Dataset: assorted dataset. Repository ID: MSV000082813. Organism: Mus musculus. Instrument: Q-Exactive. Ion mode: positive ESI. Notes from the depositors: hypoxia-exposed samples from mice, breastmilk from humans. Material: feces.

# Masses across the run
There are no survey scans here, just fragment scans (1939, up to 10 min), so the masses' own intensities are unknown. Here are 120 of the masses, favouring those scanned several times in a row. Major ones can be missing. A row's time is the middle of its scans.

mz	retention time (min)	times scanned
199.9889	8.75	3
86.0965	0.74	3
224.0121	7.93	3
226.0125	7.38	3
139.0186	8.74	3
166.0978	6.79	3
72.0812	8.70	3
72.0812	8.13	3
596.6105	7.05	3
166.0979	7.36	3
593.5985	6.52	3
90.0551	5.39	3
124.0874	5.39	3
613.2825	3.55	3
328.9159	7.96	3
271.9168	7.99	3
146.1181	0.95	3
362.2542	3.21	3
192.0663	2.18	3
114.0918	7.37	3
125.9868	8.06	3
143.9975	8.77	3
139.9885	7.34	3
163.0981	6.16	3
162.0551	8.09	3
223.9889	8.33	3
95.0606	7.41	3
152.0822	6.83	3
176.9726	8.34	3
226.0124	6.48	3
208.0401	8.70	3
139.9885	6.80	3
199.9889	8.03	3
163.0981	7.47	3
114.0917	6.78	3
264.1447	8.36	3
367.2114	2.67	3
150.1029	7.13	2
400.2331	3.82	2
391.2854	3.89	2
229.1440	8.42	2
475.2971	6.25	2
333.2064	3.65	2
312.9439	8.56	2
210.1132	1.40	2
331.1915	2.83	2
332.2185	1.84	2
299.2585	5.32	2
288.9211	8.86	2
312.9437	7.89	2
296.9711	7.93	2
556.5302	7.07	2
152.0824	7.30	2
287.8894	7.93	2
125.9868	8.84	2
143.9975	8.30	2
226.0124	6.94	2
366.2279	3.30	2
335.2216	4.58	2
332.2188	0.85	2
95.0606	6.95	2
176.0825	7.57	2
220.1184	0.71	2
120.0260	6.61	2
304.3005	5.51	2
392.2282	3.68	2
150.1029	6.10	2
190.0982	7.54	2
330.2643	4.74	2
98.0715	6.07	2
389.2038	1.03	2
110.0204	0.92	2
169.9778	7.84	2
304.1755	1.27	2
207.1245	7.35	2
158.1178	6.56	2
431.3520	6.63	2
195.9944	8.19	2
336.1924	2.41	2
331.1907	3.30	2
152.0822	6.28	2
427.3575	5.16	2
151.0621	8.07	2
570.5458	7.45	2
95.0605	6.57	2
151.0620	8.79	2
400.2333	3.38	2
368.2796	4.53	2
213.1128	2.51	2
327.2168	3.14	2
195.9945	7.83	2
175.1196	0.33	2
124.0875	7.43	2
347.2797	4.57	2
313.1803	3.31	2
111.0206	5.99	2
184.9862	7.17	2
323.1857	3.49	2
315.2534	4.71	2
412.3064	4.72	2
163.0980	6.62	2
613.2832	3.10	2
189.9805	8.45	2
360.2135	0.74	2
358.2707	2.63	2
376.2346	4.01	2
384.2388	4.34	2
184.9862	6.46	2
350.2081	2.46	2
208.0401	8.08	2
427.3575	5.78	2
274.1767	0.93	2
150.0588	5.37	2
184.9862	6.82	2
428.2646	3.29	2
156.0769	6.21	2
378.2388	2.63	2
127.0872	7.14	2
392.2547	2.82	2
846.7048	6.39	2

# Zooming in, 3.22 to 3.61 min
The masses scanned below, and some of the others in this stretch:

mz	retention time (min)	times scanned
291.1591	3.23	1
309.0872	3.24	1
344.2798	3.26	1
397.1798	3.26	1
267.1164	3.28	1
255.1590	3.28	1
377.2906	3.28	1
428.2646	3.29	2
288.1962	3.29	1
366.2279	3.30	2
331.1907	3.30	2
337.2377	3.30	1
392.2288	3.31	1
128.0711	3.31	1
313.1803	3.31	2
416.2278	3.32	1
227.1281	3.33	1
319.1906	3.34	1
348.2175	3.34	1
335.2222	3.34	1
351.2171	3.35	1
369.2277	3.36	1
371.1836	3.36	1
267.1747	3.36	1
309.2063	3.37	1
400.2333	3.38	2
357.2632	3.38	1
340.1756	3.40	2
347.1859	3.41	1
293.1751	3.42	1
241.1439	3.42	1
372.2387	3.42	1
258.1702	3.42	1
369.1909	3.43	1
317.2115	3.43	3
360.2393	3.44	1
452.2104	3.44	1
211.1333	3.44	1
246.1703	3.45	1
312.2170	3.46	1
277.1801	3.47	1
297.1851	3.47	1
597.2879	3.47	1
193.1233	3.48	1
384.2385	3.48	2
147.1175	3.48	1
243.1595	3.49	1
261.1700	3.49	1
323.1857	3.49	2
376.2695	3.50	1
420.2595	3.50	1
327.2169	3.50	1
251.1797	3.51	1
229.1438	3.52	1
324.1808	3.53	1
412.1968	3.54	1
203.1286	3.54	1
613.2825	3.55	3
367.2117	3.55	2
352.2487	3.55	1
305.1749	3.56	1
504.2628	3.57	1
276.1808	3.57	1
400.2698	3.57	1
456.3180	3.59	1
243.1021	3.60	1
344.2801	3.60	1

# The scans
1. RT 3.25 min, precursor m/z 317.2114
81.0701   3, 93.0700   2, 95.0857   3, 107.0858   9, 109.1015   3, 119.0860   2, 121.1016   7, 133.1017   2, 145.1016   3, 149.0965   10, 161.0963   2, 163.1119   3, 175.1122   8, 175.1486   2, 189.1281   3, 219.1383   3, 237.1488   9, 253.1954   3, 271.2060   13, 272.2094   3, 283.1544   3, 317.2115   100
Composition C20H29O3+; not identified further. Estimated probability 1.00.
Peak assignments: 317.2115 = C20H29O3+ (precursor); 271.2060 = C19H27O+; 253.1954 = C19H25+; 237.1488 = C14H21O3+; 219.1383 = C14H19O2+; 189.1281 = C13H17O+; 175.1486 = C13H19+; 175.1122 = C12H15O+; 163.1119 = C11H15O+; 161.0963 = C11H13O+; 149.0965 = C10H13O+; 145.1016 = C11H13+; 119.0860 = C9H11+; 109.1015 = C8H13+; 107.0858 = C8H11+; 95.0857 = C7H11+; 93.0700 = C7H9+; 81.0701 = C6H9+

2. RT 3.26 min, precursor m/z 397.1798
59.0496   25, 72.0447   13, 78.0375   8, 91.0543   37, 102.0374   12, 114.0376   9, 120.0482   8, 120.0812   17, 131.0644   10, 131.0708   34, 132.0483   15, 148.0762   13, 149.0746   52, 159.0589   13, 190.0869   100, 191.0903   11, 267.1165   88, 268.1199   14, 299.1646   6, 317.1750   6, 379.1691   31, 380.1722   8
C19H29N2O5S+; most likely C19H28N2O5S as [M+H]+. No structure assigned. Estimated probability 0.99.
Possible structures for C19H28N2O5S [M+H]+ (probability): CC(C)(CO)C(O)C(=O)NCCC(=O)NCCSC(=O)Cc1ccccc1 (in silico), p=0.21; not listed, p=0.79
Peak assignments: 379.1691 = C19H27N2O4S+; 317.1750 = C19H25O4+; 267.1165 = C13H19N2O2S+; 190.0869 = C11H12NO2+; 159.0589 = C6H11N2OS+; 149.0746 = C5H13N2OS+; 148.0762 = C9H10NO+; 132.0483 = C5H10NOS+; 131.0708 = C6H11O3+; 131.0644 = C5H11N2S+; 120.0812 = C8H10N+; 120.0482 = C4H10NOS+; 114.0376 = C5H8NS+; 102.0374 = C4H8NS+; 91.0543 = C7H7+; 78.0375 = C2H8NS+; 72.0447 = C3H6NO+; 59.0496 = C3H7O+

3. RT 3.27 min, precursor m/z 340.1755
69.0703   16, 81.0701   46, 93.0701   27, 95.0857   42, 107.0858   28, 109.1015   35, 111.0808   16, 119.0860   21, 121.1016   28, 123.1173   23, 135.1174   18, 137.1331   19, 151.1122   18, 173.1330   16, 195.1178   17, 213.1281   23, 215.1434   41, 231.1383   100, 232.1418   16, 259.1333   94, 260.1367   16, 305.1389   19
C17H26NO6+; most likely C17H22O6 as [M+NH4]+. No structure assigned. Estimated probability 0.92.
Peak assignments: 305.1389 = C17H21O5+; 259.1333 = C16H19O3+; 231.1383 = C15H19O2+; 215.1434 = C15H19O+; 213.1281 = C15H17O+; 195.1178 = C15H15+; 173.1330 = C13H17+; 151.1122 = C10H15O+; 137.1331 = C10H17+; 135.1174 = C10H15+; 123.1173 = C9H15+; 119.0860 = C9H11+; 111.0808 = C7H11O+; 109.1015 = C8H13+; 107.0858 = C8H11+; 95.0857 = C7H11+; 93.0701 = C7H9+; 81.0701 = C6H9+; 69.0703 = C5H9+

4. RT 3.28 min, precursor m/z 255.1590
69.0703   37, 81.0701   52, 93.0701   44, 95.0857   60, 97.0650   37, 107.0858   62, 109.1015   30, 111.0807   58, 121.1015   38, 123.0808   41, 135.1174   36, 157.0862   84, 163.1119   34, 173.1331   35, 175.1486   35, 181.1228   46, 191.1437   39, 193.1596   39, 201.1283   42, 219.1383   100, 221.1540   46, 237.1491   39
C14H23O4+; most likely C14H22O4 as [M+H]+. No structure assigned. Estimated probability 0.83.
Peak assignments: 237.1491 = C14H21O3+; 219.1383 = C14H19O2+; 201.1283 = C14H17O+; 193.1596 = C13H21O+; 191.1437 = C13H19O+; 181.1228 = C11H17O2+; 175.1486 = C13H19+; 173.1331 = C13H17+; 163.1119 = C11H15O+; 157.0862 = C8H13O3+; 135.1174 = C10H15+; 123.0808 = C8H11O+; 111.0807 = C7H11O+; 109.1015 = C8H13+; 107.0858 = C8H11+; 97.0650 = C6H9O+; 95.0857 = C7H11+; 93.0701 = C7H9+; 81.0701 = C6H9+; 69.0703 = C5H9+

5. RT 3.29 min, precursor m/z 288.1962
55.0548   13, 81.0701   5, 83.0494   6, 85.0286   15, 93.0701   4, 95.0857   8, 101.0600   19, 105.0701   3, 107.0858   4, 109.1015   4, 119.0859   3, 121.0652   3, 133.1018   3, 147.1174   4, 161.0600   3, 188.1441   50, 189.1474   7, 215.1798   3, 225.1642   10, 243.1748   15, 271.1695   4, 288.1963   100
Best ion formula, uncertain: C18H26NO2+. Estimated probability 0.78.
Peak assignments: 288.1963 = C18H26NO2+ (precursor); 271.1695 = C18H23O2+; 243.1748 = C17H23O+; 225.1642 = C17H21+; 215.1798 = C16H23+; 188.1441 = C13H18N+; 161.0600 = C10H9O2+; 147.1174 = C11H15+; 121.0652 = C8H9O+; 119.0859 = C9H11+; 109.1015 = C8H13+; 107.0858 = C8H11+; 105.0701 = C8H9+; 101.0600 = C5H9O2+; 95.0857 = C7H11+; 93.0701 = C7H9+; 85.0286 = C4H5O2+; 83.0494 = C5H7O+; 81.0701 = C6H9+; 55.0548 = C4H7+

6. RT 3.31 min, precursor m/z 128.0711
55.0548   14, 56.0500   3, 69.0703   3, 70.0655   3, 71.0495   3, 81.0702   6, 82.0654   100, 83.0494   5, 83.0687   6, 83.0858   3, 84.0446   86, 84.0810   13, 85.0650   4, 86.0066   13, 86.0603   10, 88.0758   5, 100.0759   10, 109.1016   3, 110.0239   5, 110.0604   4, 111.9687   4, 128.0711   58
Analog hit: 5-aminopentanoate | NCCCCC(=O)O | [M+H-H2O]+ | delta +27.9949 | +CO. That gives C6H10NO2+. Treat the relationship as a lead only.
Peak assignments: 128.0711 = C6H10NO2+ (precursor); 110.0604 = C6H8NO+; 100.0759 = C5H10NO+; 86.0603 = C4H8NO+; 85.0650 = C5H9O+; 84.0446 = C4H6NO+; 83.0494 = C5H7O+; 82.0654 = C5H8N+; 56.0500 = C3H6N+; 55.0548 = C4H7+

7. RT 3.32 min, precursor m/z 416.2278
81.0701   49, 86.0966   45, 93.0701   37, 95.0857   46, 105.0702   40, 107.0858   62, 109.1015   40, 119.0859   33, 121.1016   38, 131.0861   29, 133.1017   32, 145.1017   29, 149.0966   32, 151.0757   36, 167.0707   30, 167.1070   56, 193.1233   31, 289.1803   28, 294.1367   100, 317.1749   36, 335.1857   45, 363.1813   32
Composition C20H34NO8+; not identified further. Estimated probability 0.91.
Peak assignments: 363.1813 = C20H27O6+; 335.1857 = C19H27O5+; 317.1749 = C19H25O4+; 289.1803 = C18H25O3+; 193.1233 = C12H17O2+; 167.1070 = C10H15O2+; 167.0707 = C9H11O3+; 151.0757 = C9H11O2+; 149.0966 = C10H13O+; 145.1017 = C11H13+; 131.0861 = C10H11+; 119.0859 = C9H11+; 109.1015 = C8H13+; 107.0858 = C8H11+; 105.0702 = C8H9+; 95.0857 = C7H11+; 93.0701 = C7H9+; 81.0701 = C6H9+

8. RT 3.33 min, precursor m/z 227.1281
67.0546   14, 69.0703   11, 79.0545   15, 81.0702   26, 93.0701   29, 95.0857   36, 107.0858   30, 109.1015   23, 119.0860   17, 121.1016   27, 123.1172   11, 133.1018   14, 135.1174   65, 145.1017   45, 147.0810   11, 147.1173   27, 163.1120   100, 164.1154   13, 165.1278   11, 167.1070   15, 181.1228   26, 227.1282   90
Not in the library, but it fragments like Dodecanedioic acid (O=C(O)CCCCCCCCCCC(=O)O) offset by -4.0313 = -H4. Formula C12H18O4, [M+H]+. The link is tentative.
Peak assignments: 227.1282 = C12H19O4+ (precursor); 181.1228 = C11H17O2+; 163.1120 = C11H15O+; 145.1017 = C11H13+; 135.1174 = C10H15+; 123.1172 = C9H15+; 119.0860 = C9H11+; 109.1015 = C8H13+; 107.0858 = C8H11+; 95.0857 = C7H11+; 93.0701 = C7H9+; 81.0702 = C6H9+; 79.0545 = C6H7+; 69.0703 = C5H9+; 67.0546 = C5H7+

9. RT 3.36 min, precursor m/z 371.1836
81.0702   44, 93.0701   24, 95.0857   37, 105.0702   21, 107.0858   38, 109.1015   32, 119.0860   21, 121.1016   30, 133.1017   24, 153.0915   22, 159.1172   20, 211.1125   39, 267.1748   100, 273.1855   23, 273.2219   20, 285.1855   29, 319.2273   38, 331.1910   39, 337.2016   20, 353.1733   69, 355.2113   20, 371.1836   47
C20H28NaO5+; most likely C20H28O5 as [M+Na]+. No structure assigned. Estimated probability 0.94.
Peak assignments: 371.1836 = C20H28NaO5+ (precursor); 353.1733 = C20H26NaO4+; 331.1910 = C20H27O4+; 285.1855 = C19H25O2+; 273.1855 = C18H25O2+; 267.1748 = C19H23O+; 211.1125 = C15H15O+; 159.1172 = C12H15+; 153.0915 = C9H13O2+; 119.0860 = C9H11+; 109.1015 = C8H13+; 107.0858 = C8H11+; 105.0702 = C8H9+; 95.0857 = C7H11+; 93.0701 = C7H9+; 81.0702 = C6H9+

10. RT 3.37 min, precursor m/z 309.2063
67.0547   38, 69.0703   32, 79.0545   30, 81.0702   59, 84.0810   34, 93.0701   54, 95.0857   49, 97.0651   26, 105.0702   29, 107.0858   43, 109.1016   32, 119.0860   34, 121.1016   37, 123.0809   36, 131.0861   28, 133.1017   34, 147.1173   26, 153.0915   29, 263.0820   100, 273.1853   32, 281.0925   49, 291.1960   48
Precursor loses H2O to 291.1960, 2 H2O to 273.1853. Small ions: 147.1173 C11H15+, 131.0861 C10H11+, 123.0809 C8H11O+, 119.0860 C9H11+, 109.1016 C8H13+, 107.0858 C8H11+, 105.0702 C8H9+, 97.0651 C6H9O+, 95.0857 C7H11+, 93.0701 C7H9+, 84.0810 C5H10N+, 81.0702 C6H9+, 79.0545 C6H7+, 69.0703 C5H9+, 67.0547 C5H7+. No formula scored well. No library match.

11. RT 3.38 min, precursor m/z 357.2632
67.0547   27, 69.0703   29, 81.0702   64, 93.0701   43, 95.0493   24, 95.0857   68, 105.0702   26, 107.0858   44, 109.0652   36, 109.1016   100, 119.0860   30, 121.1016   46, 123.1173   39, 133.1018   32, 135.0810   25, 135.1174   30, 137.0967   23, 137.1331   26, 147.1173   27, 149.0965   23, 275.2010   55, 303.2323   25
C20H37O5+; most likely C20H36O5 as [M+H]+. No structure assigned. Estimated probability 0.81.
Peak assignments: 303.2323 = C20H31O2+; 275.2010 = C18H27O2+; 149.0965 = C10H13O+; 147.1173 = C11H15+; 137.1331 = C10H17+; 137.0967 = C9H13O+; 135.1174 = C10H15+; 135.0810 = C9H11O+; 123.1173 = C9H15+; 119.0860 = C9H11+; 109.1016 = C8H13+; 109.0652 = C7H9O+; 107.0858 = C8H11+; 105.0702 = C8H9+; 95.0857 = C7H11+; 95.0493 = C6H7O+; 93.0701 = C7H9+; 81.0702 = C6H9+; 69.0703 = C5H9+; 67.0547 = C5H7+

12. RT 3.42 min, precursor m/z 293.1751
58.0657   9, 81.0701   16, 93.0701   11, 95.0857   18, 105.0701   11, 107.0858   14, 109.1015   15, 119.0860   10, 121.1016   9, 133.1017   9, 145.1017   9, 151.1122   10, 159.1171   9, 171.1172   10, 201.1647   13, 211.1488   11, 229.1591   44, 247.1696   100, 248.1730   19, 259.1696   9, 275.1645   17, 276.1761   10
C17H25O4+; most likely C17H24O4 as [M+H]+. No structure assigned. Estimated probability 0.95.
Possible structures for C17H24O4 [M+H]+ (probability): Aquilarabietic acid K, CC1(C(=O)O)CCCC2(C)C3CCC(=O)CC3C(=O)CC12, p=0.40; CC1(C(=O)O)CCCC2(C)C1CCC13OC1C(=O)CCC23, p=0.06; CC1(C(=O)O)CCCC2(C)C1CCC1=CC(=O)CCC12O, p=0.05; not listed, p=0.49
Peak assignments: 275.1645 = C17H23O3+; 247.1696 = C16H23O2+; 229.1591 = C16H21O+; 211.1488 = C16H19+; 201.1647 = C15H21+; 171.1172 = C13H15+; 159.1171 = C12H15+; 151.1122 = C10H15O+; 145.1017 = C11H13+; 119.0860 = C9H11+; 109.1015 = C8H13+; 107.0858 = C8H11+; 105.0701 = C8H9+; 95.0857 = C7H11+; 93.0701 = C7H9+; 81.0701 = C6H9+

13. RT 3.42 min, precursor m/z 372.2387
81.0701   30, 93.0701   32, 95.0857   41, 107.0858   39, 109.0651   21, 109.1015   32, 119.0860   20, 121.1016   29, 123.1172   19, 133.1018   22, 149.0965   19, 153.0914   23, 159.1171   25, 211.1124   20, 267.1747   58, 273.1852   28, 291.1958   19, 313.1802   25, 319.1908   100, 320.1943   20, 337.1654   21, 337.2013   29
C19H34NO6+; most likely C19H30O6 as [M+NH4]+. No structure assigned. Estimated probability 0.97.
Peak assignments: 337.2013 = C19H29O5+; 319.1908 = C19H27O4+; 291.1958 = C18H27O3+; 273.1852 = C18H25O2+; 159.1171 = C12H15+; 153.0914 = C9H13O2+; 149.0965 = C10H13O+; 123.1172 = C9H15+; 119.0860 = C9H11+; 109.1015 = C8H13+; 109.0651 = C7H9O+; 107.0858 = C8H11+; 95.0857 = C7H11+; 93.0701 = C7H9+; 81.0701 = C6H9+

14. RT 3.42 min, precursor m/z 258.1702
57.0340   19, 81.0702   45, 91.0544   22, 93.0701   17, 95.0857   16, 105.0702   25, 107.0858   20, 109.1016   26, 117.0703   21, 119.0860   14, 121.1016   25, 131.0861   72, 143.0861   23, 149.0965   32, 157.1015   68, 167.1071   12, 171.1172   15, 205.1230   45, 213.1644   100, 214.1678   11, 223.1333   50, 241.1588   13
C13H24NO4+; most likely C13H20O4 as [M+NH4]+. No structure assigned. Estimated probability 0.96.
Peak assignments: 223.1333 = C13H19O3+; 205.1230 = C13H17O2+; 167.1071 = C10H15O2+; 157.1015 = C12H13+; 149.0965 = C10H13O+; 143.0861 = C11H11+; 131.0861 = C10H11+; 119.0860 = C9H11+; 117.0703 = C9H9+; 109.1016 = C8H13+; 107.0858 = C8H11+; 105.0702 = C8H9+; 95.0857 = C7H11+; 93.0701 = C7H9+; 91.0544 = C7H7+; 81.0702 = C6H9+; 57.0340 = C3H5O+

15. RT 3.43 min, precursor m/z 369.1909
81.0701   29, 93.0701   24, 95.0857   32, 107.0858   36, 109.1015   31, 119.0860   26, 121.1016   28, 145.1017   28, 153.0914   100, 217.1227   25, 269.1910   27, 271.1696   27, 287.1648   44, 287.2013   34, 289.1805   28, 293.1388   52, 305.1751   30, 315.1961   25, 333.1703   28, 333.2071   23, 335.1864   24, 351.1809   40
Best ion formula, uncertain: C19H29O7+. Estimated probability 0.89.
Peak assignments: 351.1809 = C19H27O6+; 333.1703 = C19H25O5+; 305.1751 = C18H25O4+; 293.1388 = C16H21O5+; 289.1805 = C18H25O3+; 287.1648 = C18H23O3+; 271.1696 = C18H23O2+; 217.1227 = C14H17O2+; 153.0914 = C9H13O2+; 145.1017 = C11H13+; 119.0860 = C9H11+; 109.1015 = C8H13+; 107.0858 = C8H11+; 95.0857 = C7H11+; 93.0701 = C7H9+; 81.0701 = C6H9+

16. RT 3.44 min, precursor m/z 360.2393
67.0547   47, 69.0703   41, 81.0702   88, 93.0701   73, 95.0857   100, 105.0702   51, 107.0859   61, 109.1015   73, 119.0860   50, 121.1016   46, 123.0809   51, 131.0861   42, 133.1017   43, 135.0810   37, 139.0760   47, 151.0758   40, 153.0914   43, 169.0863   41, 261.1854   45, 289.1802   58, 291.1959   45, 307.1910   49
Ranked ion formulas (unconfirmed): C18H34NO6+, score 0.72. If C18H34NO6+: fragments: 307.1910 C18H27O4+, 289.1802 C18H25O3+, 261.1854 C17H25O2+, 169.0863 C9H13O3+, 153.0914 C9H13O2+, 151.0758 C9H11O2+, 139.0760 C8H11O2+, 135.0810 C9H11O+, 131.0861 C10H11+, 123.0809 C8H11O+, 119.0860 C9H11+, 109.1015 C8H13+, 107.0859 C8H11+, 105.0702 C8H9+, 95.0857 C7H11+, 93.0701 C7H9+, 81.0702 C6H9+, 69.0703 C5H9+, 67.0547 C5H7+. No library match.

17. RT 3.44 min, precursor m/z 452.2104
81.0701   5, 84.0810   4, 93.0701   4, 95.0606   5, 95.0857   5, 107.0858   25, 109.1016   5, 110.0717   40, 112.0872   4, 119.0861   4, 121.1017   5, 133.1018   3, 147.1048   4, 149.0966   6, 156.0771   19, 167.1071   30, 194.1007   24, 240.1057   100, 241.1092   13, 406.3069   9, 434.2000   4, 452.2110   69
Small ions: 156.0771 C6H10N3O2+, 149.0966 C10H13O+, 110.0717 C5H8N3+, 107.0858 C8H11+, 95.0857 C7H11+. No formula scored well. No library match.

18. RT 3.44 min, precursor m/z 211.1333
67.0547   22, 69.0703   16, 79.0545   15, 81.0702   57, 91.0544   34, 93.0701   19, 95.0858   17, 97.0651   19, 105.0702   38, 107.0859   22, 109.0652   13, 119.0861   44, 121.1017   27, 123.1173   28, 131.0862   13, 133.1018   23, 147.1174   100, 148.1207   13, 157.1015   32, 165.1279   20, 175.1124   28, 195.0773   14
A weak lead: FA 12:2;O2, C12H20O4, [M+H-H2O]+. Estimated probability 0.50.
Peak assignments: 175.1124 = C12H15O+; 165.1279 = C11H17O+; 157.1015 = C12H13+; 147.1174 = C11H15+; 131.0862 = C10H11+; 123.1173 = C9H15+; 119.0861 = C9H11+; 109.0652 = C7H9O+; 107.0859 = C8H11+; 105.0702 = C8H9+; 97.0651 = C6H9O+; 95.0858 = C7H11+; 93.0701 = C7H9+; 91.0544 = C7H7+; 81.0702 = C6H9+; 79.0545 = C6H7+; 69.0703 = C5H9+; 67.0547 = C5H7+

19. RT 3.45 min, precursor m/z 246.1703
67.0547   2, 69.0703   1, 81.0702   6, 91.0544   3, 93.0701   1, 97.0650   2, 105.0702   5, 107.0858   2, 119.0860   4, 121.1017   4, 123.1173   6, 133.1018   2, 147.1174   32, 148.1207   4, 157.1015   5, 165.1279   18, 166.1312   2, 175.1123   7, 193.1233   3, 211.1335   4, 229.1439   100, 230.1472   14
Comes out with scan 18, and the two masses fit one molecule, C12H20O4, as [M+H-H2O]+ there and [M+NH4]+ here. The ion is then C12H24NO4+.
Peak assignments: 229.1439 = C12H21O4+; 211.1335 = C12H19O3+; 175.1123 = C12H15O+; 165.1279 = C11H17O+; 157.1015 = C12H13+; 147.1174 = C11H15+; 123.1173 = C9H15+; 119.0860 = C9H11+; 105.0702 = C8H9+; 81.0702 = C6H9+

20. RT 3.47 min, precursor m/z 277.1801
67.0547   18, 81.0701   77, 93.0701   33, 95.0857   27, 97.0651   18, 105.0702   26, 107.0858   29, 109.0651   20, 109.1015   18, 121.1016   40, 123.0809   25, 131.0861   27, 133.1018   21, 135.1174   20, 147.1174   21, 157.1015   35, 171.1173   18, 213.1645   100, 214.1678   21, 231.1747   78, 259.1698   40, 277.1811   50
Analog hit: a known compound | C=C1CCC2C(C)(C(=O)O)CCCC2(C)C1CCC(=CCO)CO | [M+H-H2O]+ | delta -42.0470 | -C3H6. That gives C17H25O3+. The scaffold is a hypothesis.
Peak assignments: 277.1811 = C17H25O3+ (precursor); 259.1698 = C17H23O2+; 231.1747 = C16H23O+; 213.1645 = C16H21+; 171.1173 = C13H15+; 157.1015 = C12H13+; 147.1174 = C11H15+; 135.1174 = C10H15+; 131.0861 = C10H11+; 123.0809 = C8H11O+; 109.1015 = C8H13+; 109.0651 = C7H9O+; 107.0858 = C8H11+; 105.0702 = C8H9+; 97.0651 = C6H9O+; 95.0857 = C7H11+; 93.0701 = C7H9+; 81.0701 = C6H9+; 67.0547 = C5H7+

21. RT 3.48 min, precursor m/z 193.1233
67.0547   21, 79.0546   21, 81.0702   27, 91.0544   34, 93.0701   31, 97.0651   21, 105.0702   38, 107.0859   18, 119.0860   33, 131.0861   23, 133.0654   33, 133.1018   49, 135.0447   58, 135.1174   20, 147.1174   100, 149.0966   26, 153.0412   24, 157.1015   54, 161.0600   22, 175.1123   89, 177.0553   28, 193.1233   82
Comes out with scan 18, and the two masses fit one molecule, C12H20O4, as [M+H-H2O]+ there and [M+H-2H2O]+ here. The ion is then C12H17O2+.
Peak assignments: 193.1233 = C12H17O2+ (precursor); 175.1123 = C12H15O+; 157.1015 = C12H13+; 149.0966 = C10H13O+; 147.1174 = C11H15+; 135.1174 = C10H15+; 135.0447 = C8H7O2+; 133.0654 = C9H9O+; 131.0861 = C10H11+; 119.0860 = C9H11+; 107.0859 = C8H11+; 105.0702 = C8H9+; 97.0651 = C6H9O+; 93.0701 = C7H9+; 91.0544 = C7H7+; 81.0702 = C6H9+; 79.0546 = C6H7+; 67.0547 = C5H7+

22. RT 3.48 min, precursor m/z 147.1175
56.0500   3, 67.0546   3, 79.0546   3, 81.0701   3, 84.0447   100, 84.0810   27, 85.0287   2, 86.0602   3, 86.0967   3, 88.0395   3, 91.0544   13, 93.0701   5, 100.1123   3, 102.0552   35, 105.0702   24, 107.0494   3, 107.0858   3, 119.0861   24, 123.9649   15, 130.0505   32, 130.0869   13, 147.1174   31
Precursor loses C2H4 to 119.0861, C3H6 to 105.0702, C4H8 to 91.0544. Small ions: 119.0861 C9H11+, 105.0702 C8H9+, 91.0544 C7H7+. No formula scored well. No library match.

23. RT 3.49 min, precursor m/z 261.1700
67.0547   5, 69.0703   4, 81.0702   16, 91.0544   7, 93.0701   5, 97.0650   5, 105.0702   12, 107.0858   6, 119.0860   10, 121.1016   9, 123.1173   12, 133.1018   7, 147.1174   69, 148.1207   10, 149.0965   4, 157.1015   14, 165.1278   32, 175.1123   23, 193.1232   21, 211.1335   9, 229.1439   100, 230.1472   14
C13H25O5+; most likely C13H24O5 as [M+H]+. No structure assigned. Estimated probability 0.99.
Possible structures for C13H24O5 [M+H]+ (probability): COC(=O)CCCCCCCCC(O)CC(=O)O (in silico), p=0.08; 3-methoxydodecanedioic acid, COC(CCCCCCCCC(=O)O)CC(=O)O, p=0.04; not listed, p=0.88
Peak assignments: 229.1439 = C12H21O4+; 211.1335 = C12H19O3+; 193.1232 = C12H17O2+; 175.1123 = C12H15O+; 165.1278 = C11H17O+; 157.1015 = C12H13+; 147.1174 = C11H15+; 123.1173 = C9H15+; 119.0860 = C9H11+; 107.0858 = C8H11+; 105.0702 = C8H9+; 97.0650 = C6H9O+; 93.0701 = C7H9+; 91.0544 = C7H7+; 81.0702 = C6H9+; 69.0703 = C5H9+; 67.0547 = C5H7+

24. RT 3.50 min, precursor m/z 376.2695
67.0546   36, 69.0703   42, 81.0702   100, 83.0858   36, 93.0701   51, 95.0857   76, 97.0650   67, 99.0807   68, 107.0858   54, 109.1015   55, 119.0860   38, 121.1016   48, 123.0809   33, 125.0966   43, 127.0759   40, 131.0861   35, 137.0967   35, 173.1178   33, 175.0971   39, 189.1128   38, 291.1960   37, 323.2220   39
C19H38NO6+; most likely C19H34O6 as [M+NH4]+. No structure assigned. Estimated probability 0.97.
Peak assignments: 323.2220 = C19H31O4+; 291.1960 = C18H27O3+; 189.1128 = C9H17O4+; 175.0971 = C8H15O4+; 173.1178 = C9H17O3+; 137.0967 = C9H13O+; 131.0861 = C10H11+; 127.0759 = C7H11O2+; 125.0966 = C8H13O+; 123.0809 = C8H11O+; 119.0860 = C9H11+; 109.1015 = C8H13+; 107.0858 = C8H11+; 99.0807 = C6H11O+; 97.0650 = C6H9O+; 95.0857 = C7H11+; 93.0701 = C7H9+; 83.0858 = C6H11+; 81.0702 = C6H9+; 69.0703 = C5H9+; 67.0546 = C5H7+

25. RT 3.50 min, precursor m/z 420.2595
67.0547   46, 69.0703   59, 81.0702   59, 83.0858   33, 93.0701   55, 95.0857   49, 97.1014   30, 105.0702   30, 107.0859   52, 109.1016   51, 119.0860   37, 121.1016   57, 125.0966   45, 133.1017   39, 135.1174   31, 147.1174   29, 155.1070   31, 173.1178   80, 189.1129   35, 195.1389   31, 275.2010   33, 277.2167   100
C20H38NO8+; most likely C20H34O8 as [M+NH4]+. No structure assigned. This scan alone may not settle the call. Estimated probability 0.80.
Possible structures for C20H34O8 [M+NH4]+ (probability): 5S-HETE di-endoperoxide, CCCCCC(O)CCC1OOC(C=CC(O)CCCC(=O)O)C2CC1OO2, p=0.12; not listed, p=0.88
Peak assignments: 277.2167 = C18H29O2+; 275.2010 = C18H27O2+; 195.1389 = C12H19O2+; 189.1129 = C9H17O4+; 173.1178 = C9H17O3+; 155.1070 = C9H15O2+; 147.1174 = C11H15+; 135.1174 = C10H15+; 125.0966 = C8H13O+; 119.0860 = C9H11+; 109.1016 = C8H13+; 107.0859 = C8H11+; 105.0702 = C8H9+; 97.1014 = C7H13+; 95.0857 = C7H11+; 93.0701 = C7H9+; 83.0858 = C6H11+; 81.0702 = C6H9+; 69.0703 = C5H9+; 67.0547 = C5H7+

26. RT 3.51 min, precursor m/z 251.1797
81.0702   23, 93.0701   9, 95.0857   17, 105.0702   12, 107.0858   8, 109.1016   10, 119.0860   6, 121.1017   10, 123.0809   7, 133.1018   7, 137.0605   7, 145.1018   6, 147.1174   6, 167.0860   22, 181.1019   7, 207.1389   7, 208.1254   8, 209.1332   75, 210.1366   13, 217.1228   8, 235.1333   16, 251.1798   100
Composition C19H23+; not identified further. Estimated probability 0.99.
Peak assignments: 251.1798 = C19H23+ (precursor); 209.1332 = C16H17+; 208.1254 = C16H16+•; 181.1019 = C14H13+; 167.0860 = C13H11+; 147.1174 = C11H15+; 145.1018 = C11H13+; 119.0860 = C9H11+; 109.1016 = C8H13+; 107.0858 = C8H11+; 105.0702 = C8H9+; 95.0857 = C7H11+; 93.0701 = C7H9+; 81.0702 = C6H9+

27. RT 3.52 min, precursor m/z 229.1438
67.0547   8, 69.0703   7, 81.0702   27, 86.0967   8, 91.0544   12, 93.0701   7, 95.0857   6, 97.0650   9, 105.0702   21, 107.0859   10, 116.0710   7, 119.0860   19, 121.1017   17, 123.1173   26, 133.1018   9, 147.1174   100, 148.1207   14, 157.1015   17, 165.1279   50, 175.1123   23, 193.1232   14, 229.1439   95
Elutes with scan 18, and together they fit one molecule, C12H20O4, as [M+H-H2O]+ there and [M+H]+ here. Level 3: C12H20O4 | [M+H]+ | FA 12:2;O2 or isomer. The places of the oxygens and of any double bond are not determined. Class: fatty acid.
Peak assignments: 229.1439 = C12H21O4+ (precursor); 193.1232 = C12H17O2+; 175.1123 = C12H15O+; 165.1279 = C11H17O+; 157.1015 = C12H13+; 147.1174 = C11H15+; 123.1173 = C9H15+; 119.0860 = C9H11+; 107.0859 = C8H11+; 105.0702 = C8H9+; 97.0650 = C6H9O+; 95.0857 = C7H11+; 93.0701 = C7H9+; 91.0544 = C7H7+; 81.0702 = C6H9+; 69.0703 = C5H9+; 67.0547 = C5H7+

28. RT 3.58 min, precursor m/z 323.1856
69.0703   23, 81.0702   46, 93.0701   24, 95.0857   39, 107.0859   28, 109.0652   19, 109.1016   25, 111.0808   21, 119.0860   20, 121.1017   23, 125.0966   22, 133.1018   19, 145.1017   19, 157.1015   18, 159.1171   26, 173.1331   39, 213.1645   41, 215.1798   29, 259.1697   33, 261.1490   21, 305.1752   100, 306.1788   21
Composition C18H27O5+; not identified further. Estimated probability 0.93.
Peak assignments: 305.1752 = C18H25O4+; 261.1490 = C16H21O3+; 259.1697 = C17H23O2+; 215.1798 = C16H23+; 213.1645 = C16H21+; 173.1331 = C13H17+; 159.1171 = C12H15+; 157.1015 = C12H13+; 145.1017 = C11H13+; 125.0966 = C8H13O+; 119.0860 = C9H11+; 111.0808 = C7H11O+; 109.1016 = C8H13+; 109.0652 = C7H9O+; 107.0859 = C8H11+; 95.0857 = C7H11+; 93.0701 = C7H9+; 81.0702 = C6H9+; 69.0703 = C5H9+

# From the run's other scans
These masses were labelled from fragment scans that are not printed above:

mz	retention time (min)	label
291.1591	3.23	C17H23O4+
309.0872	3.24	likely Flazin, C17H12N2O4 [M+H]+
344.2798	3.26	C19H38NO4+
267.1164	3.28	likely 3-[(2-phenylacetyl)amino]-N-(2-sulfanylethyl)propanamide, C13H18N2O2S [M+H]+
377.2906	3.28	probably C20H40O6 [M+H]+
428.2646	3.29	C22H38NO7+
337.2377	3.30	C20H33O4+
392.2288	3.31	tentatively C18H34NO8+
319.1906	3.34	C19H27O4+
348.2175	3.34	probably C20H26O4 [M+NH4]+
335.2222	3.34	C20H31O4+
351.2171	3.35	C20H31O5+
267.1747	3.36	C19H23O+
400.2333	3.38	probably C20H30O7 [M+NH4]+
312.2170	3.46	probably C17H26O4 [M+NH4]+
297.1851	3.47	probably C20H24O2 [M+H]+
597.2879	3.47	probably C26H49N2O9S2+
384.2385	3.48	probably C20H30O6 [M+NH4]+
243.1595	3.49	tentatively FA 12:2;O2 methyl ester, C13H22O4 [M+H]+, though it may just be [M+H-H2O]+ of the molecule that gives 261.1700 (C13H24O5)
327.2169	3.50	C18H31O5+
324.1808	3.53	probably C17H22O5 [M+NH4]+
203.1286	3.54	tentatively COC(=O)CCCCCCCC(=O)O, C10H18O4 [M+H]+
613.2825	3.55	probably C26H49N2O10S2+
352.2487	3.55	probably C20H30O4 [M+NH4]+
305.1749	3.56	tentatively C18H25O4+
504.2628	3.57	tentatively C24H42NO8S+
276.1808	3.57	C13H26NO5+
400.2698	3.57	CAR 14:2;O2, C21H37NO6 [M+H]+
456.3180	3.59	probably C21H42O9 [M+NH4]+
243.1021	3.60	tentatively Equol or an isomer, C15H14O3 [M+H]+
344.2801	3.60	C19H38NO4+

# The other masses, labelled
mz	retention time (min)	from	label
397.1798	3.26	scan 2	probably C19H28N2O5S [M+H]+
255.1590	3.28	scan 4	probably C14H22O4 [M+H]+
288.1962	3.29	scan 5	tentatively C18H26NO2+
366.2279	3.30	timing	probably [M+NH4]+ of the molecule that gives 371.1836 (C20H28O5)
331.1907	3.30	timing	probably [M+H-H2O]+ of the molecule that gives 371.1836 (C20H28O5)
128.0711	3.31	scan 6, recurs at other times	C6H10NO2+ (perhaps background, or a peak's tail)
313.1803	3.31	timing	probably [M+H-2H2O]+ of the molecule that gives 371.1836 (C20H28O5)
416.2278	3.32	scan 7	C20H34NO8+
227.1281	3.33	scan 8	probably C12H18O4 [M+H]+
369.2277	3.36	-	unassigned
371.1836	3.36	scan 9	probably C20H28O5 [M+Na]+
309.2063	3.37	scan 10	unassigned
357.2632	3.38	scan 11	probably C20H36O5 [M+H]+
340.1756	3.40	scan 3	probably C17H22O6 [M+NH4]+
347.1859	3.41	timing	probably [M+H-2H2O]+ of the molecule that gives 400.2333 (C20H30O7)
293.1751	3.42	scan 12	probably C17H24O4 [M+H]+
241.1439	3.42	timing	probably [M+H]+ of the molecule that gives 258.1702 (C13H20O4)
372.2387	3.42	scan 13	probably C19H30O6 [M+NH4]+
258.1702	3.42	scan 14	probably C13H20O4 [M+NH4]+
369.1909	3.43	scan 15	tentatively C19H29O7+
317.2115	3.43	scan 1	C20H29O3+
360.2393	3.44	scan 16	unassigned
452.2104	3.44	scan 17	unassigned
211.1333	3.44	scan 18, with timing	probably [M+H-H2O]+ of the molecule that gives 229.1438 (tentatively FA 12:2;O2 or an isomer)
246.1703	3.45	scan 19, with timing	probably [M+NH4]+ of the molecule that gives 229.1438 (tentatively FA 12:2;O2 or an isomer)
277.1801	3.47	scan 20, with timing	probably [M+H-H2O]+ of the molecule that gives 312.2170 (C17H26O4)
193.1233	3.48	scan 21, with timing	probably [M+H-2H2O]+ of the molecule that gives 229.1438 (tentatively FA 12:2;O2 or an isomer)
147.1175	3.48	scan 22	unassigned
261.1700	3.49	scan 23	probably C13H24O5 [M+H]+
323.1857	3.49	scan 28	C18H27O5+
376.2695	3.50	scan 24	probably C19H34O6 [M+NH4]+
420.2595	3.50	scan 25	probably C20H34O8 [M+NH4]+
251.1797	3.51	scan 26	C19H23+
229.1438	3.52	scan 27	tentatively FA 12:2;O2 or an isomer, C12H20O4 [M+H]+
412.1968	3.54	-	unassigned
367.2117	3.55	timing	probably [M+H]+ of the molecule that gives 384.2385 (C20H30O6)

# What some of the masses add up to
- At 3.36 min, 4 masses probably come from one molecule, C20H28O5: 371.1836 [M+Na]+, 366.2279 [M+NH4]+, 331.1907 [M+H-H2O]+ and 313.1803 [M+H-2H2O]+.
- At 3.38 min, 2 masses probably come from one molecule, C20H30O7: 400.2333 [M+NH4]+ and 347.1859 [M+H-2H2O]+.
- At 3.42 min, 2 masses probably come from one molecule, C13H20O4: 258.1702 [M+NH4]+ and 241.1439 [M+H]+.
- At 3.46 min, 2 masses probably come from one molecule, C17H26O4: 312.2170 [M+NH4]+ and 277.1801 [M+H-H2O]+.
- At 3.48 min, 2 masses probably come from one molecule, C20H30O6: 384.2385 [M+NH4]+ and 367.2117 [M+H]+.
- At 3.52 min, 4 masses probably come from one molecule, tentatively FA 12:2;O2 or an isomer (C12H20O4): 229.1438 [M+H]+, 246.1703 [M+NH4]+, 211.1333 [M+H-H2O]+ and 193.1233 [M+H-2H2O]+.